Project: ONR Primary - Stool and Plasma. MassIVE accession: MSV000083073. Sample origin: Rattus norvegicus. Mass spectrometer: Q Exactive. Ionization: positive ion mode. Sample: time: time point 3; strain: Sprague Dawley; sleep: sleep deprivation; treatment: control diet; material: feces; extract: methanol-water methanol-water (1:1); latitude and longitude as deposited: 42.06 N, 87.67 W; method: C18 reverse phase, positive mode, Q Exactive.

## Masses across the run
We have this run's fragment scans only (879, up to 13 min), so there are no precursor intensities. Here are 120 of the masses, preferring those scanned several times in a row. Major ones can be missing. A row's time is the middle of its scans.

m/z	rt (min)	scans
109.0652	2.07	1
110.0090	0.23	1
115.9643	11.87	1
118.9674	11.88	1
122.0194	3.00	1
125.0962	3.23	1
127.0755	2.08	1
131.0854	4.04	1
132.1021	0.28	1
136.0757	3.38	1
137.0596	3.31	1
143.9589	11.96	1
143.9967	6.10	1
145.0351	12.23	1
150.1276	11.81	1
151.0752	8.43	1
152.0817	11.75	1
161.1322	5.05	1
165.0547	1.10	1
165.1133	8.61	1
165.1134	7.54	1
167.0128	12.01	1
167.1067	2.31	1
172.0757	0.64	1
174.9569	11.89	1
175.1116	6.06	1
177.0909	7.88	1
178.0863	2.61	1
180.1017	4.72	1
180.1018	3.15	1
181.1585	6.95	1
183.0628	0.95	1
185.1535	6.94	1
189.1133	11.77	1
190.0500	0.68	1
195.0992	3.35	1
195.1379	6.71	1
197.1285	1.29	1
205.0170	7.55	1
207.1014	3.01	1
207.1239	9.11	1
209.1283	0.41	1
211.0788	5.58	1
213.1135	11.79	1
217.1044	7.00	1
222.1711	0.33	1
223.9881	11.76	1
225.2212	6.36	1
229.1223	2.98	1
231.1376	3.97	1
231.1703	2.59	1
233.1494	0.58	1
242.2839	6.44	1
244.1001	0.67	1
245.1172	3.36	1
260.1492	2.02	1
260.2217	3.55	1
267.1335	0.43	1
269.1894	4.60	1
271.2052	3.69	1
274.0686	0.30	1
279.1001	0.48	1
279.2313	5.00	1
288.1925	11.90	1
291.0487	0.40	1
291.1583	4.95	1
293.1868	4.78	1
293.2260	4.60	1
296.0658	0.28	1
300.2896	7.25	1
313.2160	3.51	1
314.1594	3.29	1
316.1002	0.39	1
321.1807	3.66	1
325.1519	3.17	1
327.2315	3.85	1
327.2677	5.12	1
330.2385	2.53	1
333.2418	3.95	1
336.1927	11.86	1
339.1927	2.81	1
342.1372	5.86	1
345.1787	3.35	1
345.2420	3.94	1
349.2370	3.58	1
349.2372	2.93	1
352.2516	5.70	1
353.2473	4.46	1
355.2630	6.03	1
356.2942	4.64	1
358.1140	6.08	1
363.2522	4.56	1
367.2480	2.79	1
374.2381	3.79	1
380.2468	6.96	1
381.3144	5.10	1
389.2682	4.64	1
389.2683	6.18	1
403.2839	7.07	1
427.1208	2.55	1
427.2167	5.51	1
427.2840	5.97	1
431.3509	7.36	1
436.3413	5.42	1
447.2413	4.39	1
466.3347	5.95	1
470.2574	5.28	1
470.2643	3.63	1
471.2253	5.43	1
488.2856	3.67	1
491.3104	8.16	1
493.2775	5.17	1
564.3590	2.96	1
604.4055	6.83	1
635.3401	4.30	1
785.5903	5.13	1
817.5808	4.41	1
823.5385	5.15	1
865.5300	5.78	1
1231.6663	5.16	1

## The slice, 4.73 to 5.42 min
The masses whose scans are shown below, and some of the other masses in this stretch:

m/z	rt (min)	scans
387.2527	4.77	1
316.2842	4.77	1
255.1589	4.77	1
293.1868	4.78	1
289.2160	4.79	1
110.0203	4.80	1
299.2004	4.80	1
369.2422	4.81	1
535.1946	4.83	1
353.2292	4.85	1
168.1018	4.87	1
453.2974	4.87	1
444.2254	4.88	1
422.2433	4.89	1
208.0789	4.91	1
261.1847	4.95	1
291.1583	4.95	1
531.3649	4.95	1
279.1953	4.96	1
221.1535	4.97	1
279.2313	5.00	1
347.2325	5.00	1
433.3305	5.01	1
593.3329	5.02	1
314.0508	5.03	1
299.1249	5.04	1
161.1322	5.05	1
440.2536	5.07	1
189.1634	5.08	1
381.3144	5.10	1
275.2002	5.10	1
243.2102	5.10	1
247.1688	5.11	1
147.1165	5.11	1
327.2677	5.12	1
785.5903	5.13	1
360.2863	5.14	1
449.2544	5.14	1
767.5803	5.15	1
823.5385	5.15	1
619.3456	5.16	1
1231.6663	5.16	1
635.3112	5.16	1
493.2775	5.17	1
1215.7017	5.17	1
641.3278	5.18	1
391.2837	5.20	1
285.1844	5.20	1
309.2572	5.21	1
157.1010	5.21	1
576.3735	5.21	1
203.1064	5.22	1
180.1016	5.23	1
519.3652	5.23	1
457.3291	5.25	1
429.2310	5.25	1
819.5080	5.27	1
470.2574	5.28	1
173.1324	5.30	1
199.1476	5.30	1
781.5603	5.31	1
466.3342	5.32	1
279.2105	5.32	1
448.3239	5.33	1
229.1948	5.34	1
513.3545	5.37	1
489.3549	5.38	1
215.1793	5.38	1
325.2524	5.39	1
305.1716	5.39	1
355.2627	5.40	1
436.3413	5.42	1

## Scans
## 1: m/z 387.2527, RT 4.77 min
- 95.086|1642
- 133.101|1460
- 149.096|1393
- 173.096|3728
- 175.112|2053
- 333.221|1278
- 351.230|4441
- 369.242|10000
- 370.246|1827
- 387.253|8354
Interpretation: C24H35O4+; most likely C24H34O4 as [M+H]+. No structure assigned. Estimated probability 0.85. Likely class: Steroids and steroid derivatives.
Fragment ions:
- 387.253 C24H35O4+ (precursor)
- 369.242 C24H33O3+ (H2O lost)
- 333.221 C24H29O+ (3 H2O lost)
- 175.112 C12H15O+
- 173.096 C12H13O+
- 149.096 C10H13O+
- 133.101 C10H13+
- 95.086 C7H11+

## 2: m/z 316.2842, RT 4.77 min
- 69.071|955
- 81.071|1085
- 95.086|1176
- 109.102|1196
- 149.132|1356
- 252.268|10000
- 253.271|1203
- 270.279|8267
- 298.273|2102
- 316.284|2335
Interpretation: C18H38NO3+; most likely C18H37NO3 as [M+H]+. No structure assigned. Estimated probability 0.98.
Fragment ions:
- 316.284 C18H38NO3+ (precursor)
- 298.273 C18H36NO2+ (H2O lost)
- 270.279 C17H36NO+ (CH2O2 lost)
- 252.268 C17H34N+ (CH2O2 + H2O lost)
- 149.132 C11H17+
- 109.102 C8H13+
- 95.086 C7H11+
- 81.071 C6H9+
- 69.071 C5H9+

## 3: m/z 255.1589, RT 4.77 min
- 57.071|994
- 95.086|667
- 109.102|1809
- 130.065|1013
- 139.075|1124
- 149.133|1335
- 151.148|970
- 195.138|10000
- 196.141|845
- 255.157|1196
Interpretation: C14H23O4+; most likely C14H22O4 as [M+H]+. No structure assigned. This scan alone may not settle the call. Estimated probability 0.85.
Fragment ions:
- 255.157 C14H23O4+ (precursor)
- 195.138 C12H19O2+ (C2H4O2 lost)
- 151.148 C11H19+ (C3H4O4 lost)
- 149.133 C11H17+ (C3H6O4 lost)
- 139.075 C8H11O2+ (C6H12O2 lost)
- 109.102 C8H13+ (C6H10O4 lost)
- 95.086 C7H11+ (C7H12O4 lost)
- 57.071 C4H9+ (C10H14O4 lost)

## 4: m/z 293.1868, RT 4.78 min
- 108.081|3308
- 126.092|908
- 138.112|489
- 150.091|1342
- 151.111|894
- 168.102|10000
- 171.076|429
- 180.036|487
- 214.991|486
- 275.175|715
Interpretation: The ion is C16H25N2O3+. Estimated probability 0.98.
Fragment ions:
- 171.076 C7H11N2O3+ (C9H14 lost)
- 168.102 C9H14NO2+ (C7H11NO lost)
- 151.111 C10H15O+ (C6H10N2O2 lost)
- 150.091 C9H12NO+ (C7H13NO2 lost)
- 126.092 C7H12NO+ (C9H13NO2 lost)
- 108.081 C7H10N+ (C9H15NO3 lost)

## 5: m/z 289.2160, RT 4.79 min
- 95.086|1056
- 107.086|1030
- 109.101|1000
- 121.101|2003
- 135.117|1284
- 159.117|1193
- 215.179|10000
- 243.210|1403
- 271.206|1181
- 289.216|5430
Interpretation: The ion is C19H29O2+. Estimated probability 1.00.
Fragment ions:
- 289.216 C19H29O2+ (precursor)
- 271.206 C19H27O+ (H2O lost)
- 243.210 C18H27+ (CH2O2 lost)
- 215.179 C16H23+ (C3H6O2 lost)
- 159.117 C12H15+ (C7H14O2 lost)
- 135.117 C10H15+ (C9H14O2 lost)
- 121.101 C9H13+ (C10H16O2 lost)
- 109.101 C8H13+ (C11H16O2 lost)
- 107.086 C8H11+ (C11H18O2 lost)
- 95.086 C7H11+ (C12H18O2 lost)

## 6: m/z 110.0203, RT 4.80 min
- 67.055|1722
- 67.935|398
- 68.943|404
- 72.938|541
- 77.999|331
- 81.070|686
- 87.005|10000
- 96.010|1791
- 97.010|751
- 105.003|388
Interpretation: Reads as inorganic or metal-containing ion. This scan alone may not settle the call. Estimated probability 0.90.

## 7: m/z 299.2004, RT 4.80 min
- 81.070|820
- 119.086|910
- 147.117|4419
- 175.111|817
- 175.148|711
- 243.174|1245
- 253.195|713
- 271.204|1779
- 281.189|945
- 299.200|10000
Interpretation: The ion is C20H27O2+. Estimated probability 1.00.
Fragment ions:
- 299.200 C20H27O2+ (precursor)
- 281.189 C20H25O+ (H2O lost)
- 253.195 C19H25+ (CH2O2 lost)
- 243.174 C17H23O+ (C3H4O lost)
- 175.148 C13H19+ (C7H8O2 lost)
- 175.111 C12H15O+ (C8H12O lost)
- 147.117 C11H15+ (C9H12O2 lost)
- 119.086 C9H11+ (C11H16O2 lost)
- 81.070 C6H9+

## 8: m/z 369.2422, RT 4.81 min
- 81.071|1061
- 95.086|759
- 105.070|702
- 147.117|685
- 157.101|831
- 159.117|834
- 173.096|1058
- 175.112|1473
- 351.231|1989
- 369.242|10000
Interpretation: Comes out with scan 1, and the two masses fit one molecule, C24H34O4, as [M+H]+ there and [M+H-H2O]+ here. So this ion is probably C24H33O3+.
Fragment ions:
- 369.242 C24H33O3+ (precursor)
- 351.231 C24H31O2+ (H2O lost)
- 175.112 C12H15O+ (C12H18O2 lost)
- 173.096 C12H13O+ (C12H20O2 lost)
- 159.117 C12H15+
- 157.101 C12H13+
- 147.117 C11H15+
- 105.070 C8H9+
- 95.086 C7H11+
- 81.071 C6H9+

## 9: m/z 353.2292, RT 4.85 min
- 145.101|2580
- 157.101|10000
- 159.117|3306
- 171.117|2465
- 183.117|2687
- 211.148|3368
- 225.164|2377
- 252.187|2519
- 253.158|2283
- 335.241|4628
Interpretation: Low-mass fragments fit 171.117 C13H15+, 159.117 C12H15+, 157.101 C12H13+, 145.101 C11H13+.

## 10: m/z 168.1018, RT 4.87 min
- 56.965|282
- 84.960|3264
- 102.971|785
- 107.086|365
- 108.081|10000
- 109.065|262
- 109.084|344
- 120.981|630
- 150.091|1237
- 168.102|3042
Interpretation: C9H14NO2+; most likely C9H13NO2 as [M+H]+. No structure assigned. Estimated probability 0.99.
Fragment ions:
- 168.102 C9H14NO2+ (precursor)
- 150.091 C9H12NO+ (H2O lost)
- 108.081 C7H10N+ (C2H4O2 lost)

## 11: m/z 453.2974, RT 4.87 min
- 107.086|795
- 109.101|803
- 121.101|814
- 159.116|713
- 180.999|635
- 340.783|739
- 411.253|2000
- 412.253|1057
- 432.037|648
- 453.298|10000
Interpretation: Ion formula probably C27H42NaO4+. This scan alone may not settle the call.

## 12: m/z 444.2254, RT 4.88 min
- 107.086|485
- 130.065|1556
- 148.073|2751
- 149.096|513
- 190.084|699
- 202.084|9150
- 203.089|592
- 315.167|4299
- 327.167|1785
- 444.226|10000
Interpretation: Ion formula probably C25H31N3NaO3+. Estimated probability 0.89.
Fragment ions:
- 444.226 C25H31N3NaO3+ (precursor)
- 315.167 C16H24N2NaO3+ (C9H7N lost)
- 202.084 C10H13NNaO2+
- 190.084 C9H13NNaO2+
- 149.096 C10H13O+
- 148.073 C7H11NNaO+
- 130.065 C9H8N+
- 107.086 C8H11+

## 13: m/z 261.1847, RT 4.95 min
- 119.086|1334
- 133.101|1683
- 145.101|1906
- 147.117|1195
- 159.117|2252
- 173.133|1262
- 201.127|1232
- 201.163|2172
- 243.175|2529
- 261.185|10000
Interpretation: The ion is C17H25O2+. Estimated probability 0.99.
Fragment ions:
- 261.185 C17H25O2+ (precursor)
- 243.175 C17H23O+ (H2O lost)
- 201.163 C15H21+ (C2H4O2 lost)
- 201.127 C14H17O+ (C3H8O lost)
- 173.133 C13H17+ (C4H8O2 lost)
- 159.117 C12H15+ (C5H10O2 lost)
- 147.117 C11H15+ (C6H10O2 lost)
- 145.101 C11H13+ (C6H12O2 lost)
- 133.101 C10H13+ (C7H12O2 lost)
- 119.086 C9H11+ (C8H14O2 lost)

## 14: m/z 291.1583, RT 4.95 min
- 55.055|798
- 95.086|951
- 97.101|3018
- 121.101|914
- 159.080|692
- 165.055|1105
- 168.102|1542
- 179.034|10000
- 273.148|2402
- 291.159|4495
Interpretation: Ion formula probably C17H23O4+. Estimated probability 0.76.
Fragment ions:
- 291.159 C17H23O4+ (precursor)
- 273.148 C17H21O3+ (H2O lost)
- 179.034 C9H7O4+ (C8H16 lost)
- 165.055 C9H9O3+ (C8H14O lost)
- 159.080 C11H11O+ (C6H12O3 lost)
- 121.101 C9H13+ (C8H10O4 lost)
- 97.101 C7H13+ (C10H10O4 lost)
- 95.086 C7H11+ (C10H12O4 lost)
- 55.055 C4H7+

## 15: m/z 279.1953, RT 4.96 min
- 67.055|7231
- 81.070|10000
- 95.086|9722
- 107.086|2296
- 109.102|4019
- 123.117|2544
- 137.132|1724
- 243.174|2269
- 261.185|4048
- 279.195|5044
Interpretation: The ion is C17H27O3+. This ion alone may not settle the call. Estimated probability 0.98.
Fragment ions:
- 279.195 C17H27O3+ (precursor)
- 261.185 C17H25O2+ (H2O lost)
- 243.174 C17H23O+ (2 H2O lost)
- 137.132 C10H17+ (C7H10O3 lost)
- 123.117 C9H15+ (C8H12O3 lost)
- 109.102 C8H13+ (C9H14O3 lost)
- 107.086 C8H11+ (C9H16O3 lost)
- 95.086 C7H11+ (C10H16O3 lost)
- 81.070 C6H9+ (C11H18O3 lost)
- 67.055 C5H7+

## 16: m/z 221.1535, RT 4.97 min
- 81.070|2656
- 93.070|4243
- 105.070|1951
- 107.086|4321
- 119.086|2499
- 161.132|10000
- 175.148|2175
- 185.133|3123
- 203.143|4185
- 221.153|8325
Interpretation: The ion is C14H21O2+. Estimated probability 1.00.
Fragment ions:
- 221.153 C14H21O2+ (precursor)
- 203.143 C14H19O+ (H2O lost)
- 185.133 C14H17+ (2 H2O lost)
- 175.148 C13H19+ (CH2O2 lost)
- 161.132 C12H17+ (C2H4O2 lost)
- 119.086 C9H11+ (C5H10O2 lost)
- 107.086 C8H11+ (C6H10O2 lost)
- 105.070 C8H9+ (C6H12O2 lost)
- 93.070 C7H9+ (C7H12O2 lost)
- 81.070 C6H9+ (C8H12O2 lost)

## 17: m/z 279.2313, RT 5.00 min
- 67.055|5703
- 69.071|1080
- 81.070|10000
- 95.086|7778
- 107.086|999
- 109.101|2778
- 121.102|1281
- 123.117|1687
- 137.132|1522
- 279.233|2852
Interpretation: The ion is C18H31O2+. Estimated probability 1.00. Likely class: Fatty Acyls.
Fragment ions:
- 279.233 C18H31O2+ (precursor)
- 137.132 C10H17+ (C8H14O2 lost)
- 123.117 C9H15+ (C9H16O2 lost)
- 121.102 C9H13+ (C9H18O2 lost)
- 109.101 C8H13+ (C10H18O2 lost)
- 107.086 C8H11+ (C10H20O2 lost)
- 95.086 C7H11+ (C11H20O2 lost)
- 81.070 C6H9+ (C12H22O2 lost)
- 69.071 C5H9+
- 67.055 C5H7+

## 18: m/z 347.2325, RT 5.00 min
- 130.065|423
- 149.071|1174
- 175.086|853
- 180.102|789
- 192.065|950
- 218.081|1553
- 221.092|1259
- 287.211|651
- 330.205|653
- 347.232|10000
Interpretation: C20H31N2O3+; most likely C20H30N2O3 as [M+H]+. No structure assigned. Estimated probability 0.89.
Fragment ions:
- 347.232 C20H31N2O3+ (precursor)
- 330.205 C20H28NO3+ (NH3 lost)
- 287.211 C18H27N2O+ (C2H4O2 lost)
- 221.092 C11H13N2O3+ (C9H18 lost)
- 218.081 C12H12NO3+ (C8H19N lost)
- 192.065 C10H10NO3+ (C10H21N lost)
- 180.102 C10H14NO2+ (C10H17NO lost)
- 175.086 C10H11N2O+ (C10H20O2 lost)
- 149.071 C8H9N2O+ (C12H22O2 lost)
- 130.065 C9H8N+

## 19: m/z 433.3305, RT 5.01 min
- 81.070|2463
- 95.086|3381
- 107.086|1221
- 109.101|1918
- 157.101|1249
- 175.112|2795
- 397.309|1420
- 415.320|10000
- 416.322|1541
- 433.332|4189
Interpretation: Level 3: related to the [M+H-H2O]+ ion of Deoxycholic acid, CC(CCC(=O)O)C1CCC2C3CCC4CC(O)CCC4(C)C3CC(O)C12C, with +C3H6O (+58.0419 Da). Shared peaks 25, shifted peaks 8. That gives C27H45O4+. The link is tentative.
Fragment ions:
- 433.332 C27H45O4+ (precursor)
- 415.320 C27H43O3+ (H2O lost)
- 397.309 C27H41O2+ (2 H2O lost)
- 157.101 C12H13+
- 109.101 C8H13+
- 107.086 C8H11+
- 95.086 C7H11+
- 81.070 C6H9+

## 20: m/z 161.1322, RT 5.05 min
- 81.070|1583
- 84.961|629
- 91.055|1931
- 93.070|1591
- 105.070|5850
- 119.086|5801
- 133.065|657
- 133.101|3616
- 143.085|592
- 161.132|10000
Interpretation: The ion is C12H17+. Estimated probability 0.99.
Fragment ions:
- 161.132 C12H17+ (precursor)
- 133.101 C10H13+ (C2H4 lost)
- 119.086 C9H11+ (C3H6 lost)
- 105.070 C8H9+ (C4H8 lost)
- 93.070 C7H9+ (C5H8 lost)
- 91.055 C7H7+ (C5H10 lost)
- 81.070 C6H9+ (C6H8 lost)

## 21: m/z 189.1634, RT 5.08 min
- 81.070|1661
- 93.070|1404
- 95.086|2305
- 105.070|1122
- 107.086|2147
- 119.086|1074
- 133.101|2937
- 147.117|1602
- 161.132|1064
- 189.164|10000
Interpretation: The ion is C14H21+. Estimated probability 1.00.
Fragment ions:
- 189.164 C14H21+ (precursor)
- 161.132 C12H17+ (C2H4 lost)
- 147.117 C11H15+ (C3H6 lost)
- 133.101 C10H13+ (C4H8 lost)
- 119.086 C9H11+ (C5H10 lost)
- 107.086 C8H11+ (C6H10 lost)
- 105.070 C8H9+ (C6H12 lost)
- 95.086 C7H11+ (C7H10 lost)
- 93.070 C7H9+ (C7H12 lost)
- 81.070 C6H9+ (C8H12 lost)

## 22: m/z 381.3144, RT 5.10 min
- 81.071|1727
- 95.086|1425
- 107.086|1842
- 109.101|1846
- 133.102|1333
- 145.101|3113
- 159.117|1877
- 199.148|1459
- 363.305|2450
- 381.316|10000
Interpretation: The ion is C27H41O+. Estimated probability 0.90. Likely class: Steroids and steroid derivatives.
Fragment ions:
- 381.316 C27H41O+ (precursor)
- 363.305 C27H39+ (H2O lost)
- 199.148 C15H19+ (C12H22O lost)
- 159.117 C12H15+
- 145.101 C11H13+
- 133.102 C10H13+
- 109.101 C8H13+
- 107.086 C8H11+
- 95.086 C7H11+
- 81.071 C6H9+
Ranked candidates for C27H44O3 [M+H-2H2O]+:
- CCC1C(=O)C2C3CCC(C(C)CCC(C)=O)C3(C)CCC2C2(C)CCC(O)CC12 (9%)
- Secalciferol, C=C1CCC(O)CC1=CC=C1CCCC2(C)C1CCC2C(C)CCC(O)C(C)(C)O (4%)
- other (87%)

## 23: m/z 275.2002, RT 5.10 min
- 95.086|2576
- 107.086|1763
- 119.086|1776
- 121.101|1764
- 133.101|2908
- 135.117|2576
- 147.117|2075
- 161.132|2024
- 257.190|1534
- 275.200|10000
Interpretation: The ion is C18H27O2+. Estimated probability 1.00.
Fragment ions:
- 275.200 C18H27O2+ (precursor)
- 257.190 C18H25O+ (H2O lost)
- 161.132 C12H17+ (C6H10O2 lost)
- 147.117 C11H15+ (C7H12O2 lost)
- 135.117 C10H15+ (C8H12O2 lost)
- 133.101 C10H13+ (C8H14O2 lost)
- 121.101 C9H13+ (C9H14O2 lost)
- 119.086 C9H11+ (C9H16O2 lost)
- 107.086 C8H11+ (C10H16O2 lost)
- 95.086 C7H11+ (C11H16O2 lost)

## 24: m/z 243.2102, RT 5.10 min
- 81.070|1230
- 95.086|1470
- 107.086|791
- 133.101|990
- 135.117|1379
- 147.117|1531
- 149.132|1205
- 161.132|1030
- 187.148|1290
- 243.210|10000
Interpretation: The ion is C18H27+. Estimated probability 1.00.
Fragment ions:
- 243.210 C18H27+ (precursor)
- 187.148 C14H19+ (C4H8 lost)
- 161.132 C12H17+ (C6H10 lost)
- 149.132 C11H17+ (C7H10 lost)
- 147.117 C11H15+ (C7H12 lost)
- 135.117 C10H15+ (C8H12 lost)
- 133.101 C10H13+ (C8H14 lost)
- 107.086 C8H11+ (C10H16 lost)
- 95.086 C7H11+ (C11H16 lost)
- 81.070 C6H9+ (C12H18 lost)

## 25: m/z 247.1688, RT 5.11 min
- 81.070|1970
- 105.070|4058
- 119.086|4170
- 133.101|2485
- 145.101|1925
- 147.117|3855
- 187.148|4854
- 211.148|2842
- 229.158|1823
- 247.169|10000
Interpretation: The ion is C16H23O2+. Estimated probability 1.00.
Fragment ions:
- 247.169 C16H23O2+ (precursor)
- 229.158 C16H21O+ (H2O lost)
- 211.148 C16H19+ (2 H2O lost)
- 187.148 C14H19+ (C2H4O2 lost)
- 147.117 C11H15+ (C5H8O2 lost)
- 145.101 C11H13+ (C5H10O2 lost)
- 133.101 C10H13+ (C6H10O2 lost)
- 119.086 C9H11+ (C7H12O2 lost)
- 105.070 C8H9+ (C8H14O2 lost)
- 81.070 C6H9+ (C10H14O2 lost)

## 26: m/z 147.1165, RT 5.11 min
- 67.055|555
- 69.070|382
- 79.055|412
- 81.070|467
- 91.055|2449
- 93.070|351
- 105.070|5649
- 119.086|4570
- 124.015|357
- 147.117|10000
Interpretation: The ion is C11H15+. Estimated probability 1.00.
Fragment ions:
- 147.117 C11H15+ (precursor)
- 119.086 C9H11+ (C2H4 lost)
- 105.070 C8H9+ (C3H6 lost)
- 93.070 C7H9+ (C4H6 lost)
- 91.055 C7H7+ (C4H8 lost)
- 81.070 C6H9+ (C5H6 lost)
- 79.055 C6H7+ (C5H8 lost)
- 69.070 C5H9+ (C6H6 lost)
- 67.055 C5H7+ (C6H8 lost)

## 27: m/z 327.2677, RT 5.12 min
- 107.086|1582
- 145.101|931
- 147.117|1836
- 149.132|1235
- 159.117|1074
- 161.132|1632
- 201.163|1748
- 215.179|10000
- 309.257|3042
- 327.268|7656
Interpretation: The ion is C23H35O+. Estimated probability 1.00. Likely class: Steroids and steroid derivatives.
Fragment ions:
- 327.268 C23H35O+ (precursor)
- 309.257 C23H33+ (H2O lost)
- 215.179 C16H23+ (C7H12O lost)
- 201.163 C15H21+ (C8H14O lost)
- 161.132 C12H17+ (C11H18O lost)
- 159.117 C12H15+ (C11H20O lost)
- 149.132 C11H17+ (C12H18O lost)
- 147.117 C11H15+ (C12H20O lost)
- 145.101 C11H13+ (C12H22O lost)
- 107.086 C8H11+
Ranked candidates for C23H34O [M+H]+:
- C=C1C=CCC23CCC4C(CCC5CC(O)CCC54C)C2CCC13 (7%)
- C#CC(C)C1CCC2C3CC=C4CC(O)CCC4(C)C3CCC12C (6%)
- CC1CC(O)CC2CCC3=C4CCC5CCCCC5C4=CCC3C12 (3%)
- other (84%)

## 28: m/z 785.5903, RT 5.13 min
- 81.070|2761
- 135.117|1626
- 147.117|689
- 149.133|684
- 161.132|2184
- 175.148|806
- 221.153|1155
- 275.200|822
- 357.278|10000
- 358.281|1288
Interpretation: The ion is C48H81O8+. Estimated probability 1.00.
Fragment ions:
- 357.278 C24H37O2+
- 275.200 C18H27O2+
- 221.153 C14H21O2+
- 175.148 C13H19+
- 161.132 C12H17+
- 149.133 C11H17+
- 147.117 C11H15+
- 135.117 C10H15+
- 81.070 C6H9+

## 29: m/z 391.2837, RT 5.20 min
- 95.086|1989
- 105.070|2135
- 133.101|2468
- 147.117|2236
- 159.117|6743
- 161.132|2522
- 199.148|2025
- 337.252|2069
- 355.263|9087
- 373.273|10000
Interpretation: C24H39O4+; most likely C24H38O4 as [M+H]+. No structure assigned. Estimated probability 0.81. Likely class: Steroids and steroid derivatives.
Fragment ions:
- 373.273 C24H37O3+ (H2O lost)
- 355.263 C24H35O2+ (2 H2O lost)
- 337.252 C24H33O+ (3 H2O lost)
- 199.148 C15H19+ (C9H20O4 lost)
- 161.132 C12H17+
- 159.117 C12H15+
- 147.117 C11H15+
- 133.101 C10H13+
- 105.070 C8H9+
- 95.086 C7H11+
Ranked candidates for C24H38O4 [M+H]+:
- CC(CCC(=O)O)C1CCC2C3CC(=O)C4CC(O)CCC4(C)C3CCC12C (9%)
- 3beta,7beta-Dihydroxychol-5-en-24-oic Acid, CC(CCC(=O)O)C1CCC2C3C(O)C=C4CC(O)CCC4(C)C3CCC12C (5%)
- other (86%)

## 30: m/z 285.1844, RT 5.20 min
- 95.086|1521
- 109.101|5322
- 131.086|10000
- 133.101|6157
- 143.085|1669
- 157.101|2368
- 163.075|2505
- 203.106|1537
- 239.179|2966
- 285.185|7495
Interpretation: The ion is C19H25O2+. Estimated probability 1.00.
Fragment ions:
- 285.185 C19H25O2+ (precursor)
- 239.179 C18H23+ (CH2O2 lost)
- 203.106 C13H15O2+ (C6H10 lost)
- 163.075 C10H11O2+ (C9H14 lost)
- 157.101 C12H13+ (C7H12O2 lost)
- 143.085 C11H11+ (C8H14O2 lost)
- 133.101 C10H13+ (C9H12O2 lost)
- 131.086 C10H11+ (C9H14O2 lost)
- 109.101 C8H13+ (C11H12O2 lost)
- 95.086 C7H11+ (C12H14O2 lost)

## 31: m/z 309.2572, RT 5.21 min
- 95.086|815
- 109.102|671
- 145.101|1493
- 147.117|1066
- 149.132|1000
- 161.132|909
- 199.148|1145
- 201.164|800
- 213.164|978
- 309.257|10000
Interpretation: The ion is C23H33+. This ion alone may not settle the call. Estimated probability 0.95.
Fragment ions:
- 309.257 C23H33+ (precursor)
- 213.164 C16H21+ (C7H12 lost)
- 201.164 C15H21+ (C8H12 lost)
- 199.148 C15H19+ (C8H14 lost)
- 161.132 C12H17+ (C11H16 lost)
- 149.132 C11H17+ (C12H16 lost)
- 147.117 C11H15+ (C12H18 lost)
- 145.101 C11H13+ (C12H20 lost)
- 109.102 C8H13+
- 95.086 C7H11+

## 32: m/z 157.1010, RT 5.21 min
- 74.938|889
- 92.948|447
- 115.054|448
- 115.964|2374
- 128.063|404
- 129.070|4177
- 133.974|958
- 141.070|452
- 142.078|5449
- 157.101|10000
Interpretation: The ion is C12H13+. Estimated probability 1.00.
Fragment ions:
- 157.101 C12H13+ (precursor)
- 142.078 C11H10+•
- 141.070 C11H9+ (CH4 lost)
- 129.070 C10H9+ (C2H4 lost)
- 115.054 C9H7+ (C3H6 lost)

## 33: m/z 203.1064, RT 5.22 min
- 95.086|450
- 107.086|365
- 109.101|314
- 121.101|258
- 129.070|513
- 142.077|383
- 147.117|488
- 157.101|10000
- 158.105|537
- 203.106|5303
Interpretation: The ion is C13H15O2+. Estimated probability 0.99.
Fragment ions:
- 203.106 C13H15O2+ (precursor)
- 157.101 C12H13+ (CH2O2 lost)
- 147.117 C11H15+ (C2O2 lost)
- 129.070 C10H9+ (C3H6O2 lost)
- 95.086 C7H11+ (C6H4O2 lost)

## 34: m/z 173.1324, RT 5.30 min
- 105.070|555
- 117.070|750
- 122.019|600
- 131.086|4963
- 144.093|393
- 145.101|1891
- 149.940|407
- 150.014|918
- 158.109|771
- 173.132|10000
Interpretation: The ion is C13H17+. Estimated probability 1.00.
Fragment ions:
- 173.132 C13H17+ (precursor)
- 158.109 C12H14+•
- 145.101 C11H13+ (C2H4 lost)
- 131.086 C10H11+ (C3H6 lost)
- 117.070 C9H9+ (C4H8 lost)
- 105.070 C8H9+ (C5H8 lost)

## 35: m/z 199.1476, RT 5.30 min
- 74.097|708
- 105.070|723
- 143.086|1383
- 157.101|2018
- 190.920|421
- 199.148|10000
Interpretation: The ion is C15H19+. Estimated probability 1.00.
Fragment ions:
- 199.148 C15H19+ (precursor)
- 157.101 C12H13+ (C3H6 lost)
- 143.086 C11H11+ (C4H8 lost)
- 105.070 C8H9+ (C7H10 lost)

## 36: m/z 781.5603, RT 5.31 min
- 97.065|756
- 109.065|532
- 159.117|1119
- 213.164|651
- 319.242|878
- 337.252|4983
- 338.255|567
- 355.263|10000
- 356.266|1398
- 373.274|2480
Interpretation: The ion is C48H77O8+. Estimated probability 1.00. Likely class: Steroids and steroid derivatives.
Fragment ions:
- 373.274 C24H37O3+
- 355.263 C24H35O2+
- 337.252 C24H33O+
- 319.242 C24H31+
- 213.164 C16H21+
- 159.117 C12H15+
- 109.065 C7H9O+
- 97.065 C6H9O+

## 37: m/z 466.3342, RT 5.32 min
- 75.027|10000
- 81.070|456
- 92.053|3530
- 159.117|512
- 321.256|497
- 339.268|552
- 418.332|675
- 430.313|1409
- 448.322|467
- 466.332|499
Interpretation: Tentatively CSCCNC(=O)CCC(C)C1CCC2C3CCC4CC(O)CCC4(C)C3CC(O)C12C or a related isomer (C27H47NO3S, [M+H]+). Estimated probability 0.52. Likely class: Steroids and steroid derivatives.
Fragment ions:
- 466.332 C27H48NO3S+ (precursor)
- 430.313 C27H44NOS+ (2 H2O lost)
- 418.332 C26H44NO3+ (CH4S lost)
- 339.268 C24H35O+
- 159.117 C12H15+
- 92.053 C3H10NS+
- 81.070 C6H9+
- 75.027 C3H7S+
Ranked candidates for C27H47NO3S [M+H]+:
- CSCCNC(=O)CCC(C)C1CCC2C3CCC4CC(O)CCC4(C)C3CC(O)C12C (31%)
- CSCCNC(=O)CCC(C)C1CCC2C3C(O)CC4CC(O)CCC4(C)C3CCC12C (19%)
- other (50%)

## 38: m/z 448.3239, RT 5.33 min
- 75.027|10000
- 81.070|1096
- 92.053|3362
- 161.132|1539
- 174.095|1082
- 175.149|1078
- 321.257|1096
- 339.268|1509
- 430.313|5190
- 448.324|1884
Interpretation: Appears at about the same time as scan 37, and the two masses fit one molecule, C27H47NO3S, as [M+H]+ there and [M+H-H2O]+ here. So this ion is probably C27H46NO2S+.
Fragment ions:
- 448.324 C27H46NO2S+ (precursor)
- 430.313 C27H44NOS+ (H2O lost)
- 339.268 C24H35O+
- 321.257 C24H33+
- 175.149 C13H19+
- 174.095 C8H16NOS+
- 161.132 C12H17+
- 92.053 C3H10NS+
- 81.070 C6H9+
- 75.027 C3H7S+

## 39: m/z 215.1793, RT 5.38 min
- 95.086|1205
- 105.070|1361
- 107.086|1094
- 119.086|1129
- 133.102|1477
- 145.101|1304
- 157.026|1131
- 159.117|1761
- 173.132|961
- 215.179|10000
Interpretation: The ion is C16H23+. Estimated probability 1.00.
Fragment ions:
- 215.179 C16H23+ (precursor)
- 173.132 C13H17+ (C3H6 lost)
- 159.117 C12H15+ (C4H8 lost)
- 145.101 C11H13+ (C5H10 lost)
- 133.102 C10H13+ (C6H10 lost)
- 119.086 C9H11+ (C7H12 lost)
- 107.086 C8H11+ (C8H12 lost)
- 105.070 C8H9+ (C8H14 lost)
- 95.086 C7H11+ (C9H12 lost)

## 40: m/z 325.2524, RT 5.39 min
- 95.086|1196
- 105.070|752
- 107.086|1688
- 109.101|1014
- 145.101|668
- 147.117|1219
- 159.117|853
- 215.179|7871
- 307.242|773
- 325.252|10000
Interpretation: The ion is C23H33O+. Estimated probability 0.99.
Fragment ions:
- 325.252 C23H33O+ (precursor)
- 307.242 C23H31+ (H2O lost)
- 215.179 C16H23+ (C7H10O lost)
- 159.117 C12H15+ (C11H18O lost)
- 147.117 C11H15+ (C12H18O lost)
- 145.101 C11H13+ (C12H20O lost)
- 109.101 C8H13+
- 107.086 C8H11+
- 105.070 C8H9+
- 95.086 C7H11+

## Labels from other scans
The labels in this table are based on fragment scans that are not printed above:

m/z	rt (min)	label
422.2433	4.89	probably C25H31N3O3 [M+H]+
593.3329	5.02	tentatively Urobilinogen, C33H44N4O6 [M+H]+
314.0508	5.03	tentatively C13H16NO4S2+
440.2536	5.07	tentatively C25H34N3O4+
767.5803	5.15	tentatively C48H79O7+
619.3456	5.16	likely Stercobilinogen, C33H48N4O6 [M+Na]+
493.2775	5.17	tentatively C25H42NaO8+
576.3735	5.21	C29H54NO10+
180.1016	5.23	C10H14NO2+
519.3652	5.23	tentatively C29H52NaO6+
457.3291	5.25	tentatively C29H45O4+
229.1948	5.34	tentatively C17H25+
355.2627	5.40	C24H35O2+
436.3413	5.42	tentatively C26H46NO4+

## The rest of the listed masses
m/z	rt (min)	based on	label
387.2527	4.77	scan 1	probably C24H34O4 [M+H]+
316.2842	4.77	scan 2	probably C18H37NO3 [M+H]+
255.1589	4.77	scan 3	probably C14H22O4 [M+H]+
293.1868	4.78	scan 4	C16H25N2O3+
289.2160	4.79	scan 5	C19H29O2+
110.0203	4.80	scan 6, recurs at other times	probably an inorganic or metal-containing ion (perhaps background, or a peak's tail)
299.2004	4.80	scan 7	C20H27O2+
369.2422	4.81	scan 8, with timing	probably [M+H-H2O]+ of the molecule that gives 387.2527 (C24H34O4)
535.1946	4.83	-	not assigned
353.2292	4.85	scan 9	not assigned
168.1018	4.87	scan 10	probably C9H13NO2 [M+H]+
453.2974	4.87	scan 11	tentatively C27H42NaO4+
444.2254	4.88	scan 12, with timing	probably [M+Na]+ of the molecule that gives 422.2433 (C25H31N3O3)
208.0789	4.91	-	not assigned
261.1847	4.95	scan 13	C17H25O2+
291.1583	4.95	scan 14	tentatively C17H23O4+
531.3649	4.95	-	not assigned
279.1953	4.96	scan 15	probably C17H27O3+
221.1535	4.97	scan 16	C14H21O2+
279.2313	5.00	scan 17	C18H31O2+
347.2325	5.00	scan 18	probably C20H30N2O3 [M+H]+
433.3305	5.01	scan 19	C27H45O4+
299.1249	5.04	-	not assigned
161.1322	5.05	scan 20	C12H17+
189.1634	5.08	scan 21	C14H21+
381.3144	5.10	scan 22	C27H41O+
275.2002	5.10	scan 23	C18H27O2+
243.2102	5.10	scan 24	C18H27+
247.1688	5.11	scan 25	C16H23O2+
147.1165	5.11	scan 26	C11H15+
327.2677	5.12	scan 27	C23H35O+
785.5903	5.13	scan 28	C48H81O8+
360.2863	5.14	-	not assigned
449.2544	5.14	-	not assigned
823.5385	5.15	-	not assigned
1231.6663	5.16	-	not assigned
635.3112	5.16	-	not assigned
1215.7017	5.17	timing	probably [2M+Na]+ of the molecule that gives 619.3456 (likely Stercobilinogen)
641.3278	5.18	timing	probably [M+2Na-H]+ of the molecule that gives 619.3456 (likely Stercobilinogen)
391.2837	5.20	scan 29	probably C24H38O4 [M+H]+
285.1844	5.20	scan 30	C19H25O2+
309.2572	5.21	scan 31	probably C23H33+
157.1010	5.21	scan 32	C12H13+
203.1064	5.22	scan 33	C13H15O2+
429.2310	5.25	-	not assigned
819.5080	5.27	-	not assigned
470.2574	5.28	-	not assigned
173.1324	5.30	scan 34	C13H17+
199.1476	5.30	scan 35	C15H19+
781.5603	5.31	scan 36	C48H77O8+
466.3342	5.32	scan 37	tentatively CSCCNC(=O)CCC(C)C1CCC2C3CCC4CC(O)CCC4(C)C3CC(O)C12C or an isomer, C27H47NO3S [M+H]+
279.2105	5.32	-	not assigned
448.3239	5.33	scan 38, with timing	probably [M+H-H2O]+ of the molecule that gives 466.3342 (C27H47NO3S)
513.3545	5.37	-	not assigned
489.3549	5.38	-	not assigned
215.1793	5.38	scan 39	C16H23+
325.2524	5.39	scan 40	C23H33O+
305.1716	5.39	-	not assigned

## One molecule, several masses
- At 4.77 min, 2 masses probably come from one molecule, C24H34O4: 387.2527 [M+H]+ and 369.2422 [M+H-H2O]+.
- At 4.89 min, 2 masses probably come from one molecule, C25H31N3O3: 422.2433 [M+H]+ and 444.2254 [M+Na]+.
- At 5.16 min, 3 masses probably come from one molecule, likely Stercobilinogen (C33H48N4O6): 619.3456 [M+Na]+, 641.3278 [M+2Na-H]+ and 1215.7017 [2M+Na]+.
- At 5.32 min, 2 masses probably come from one molecule, tentatively CSCCNC(=O)CCC(C)C1CCC2C3CCC4CC(O)CCC4(C)C3CC(O)C12C or an isomer (C27H47NO3S): 466.3342 [M+H]+ and 448.3239 [M+H-H2O]+.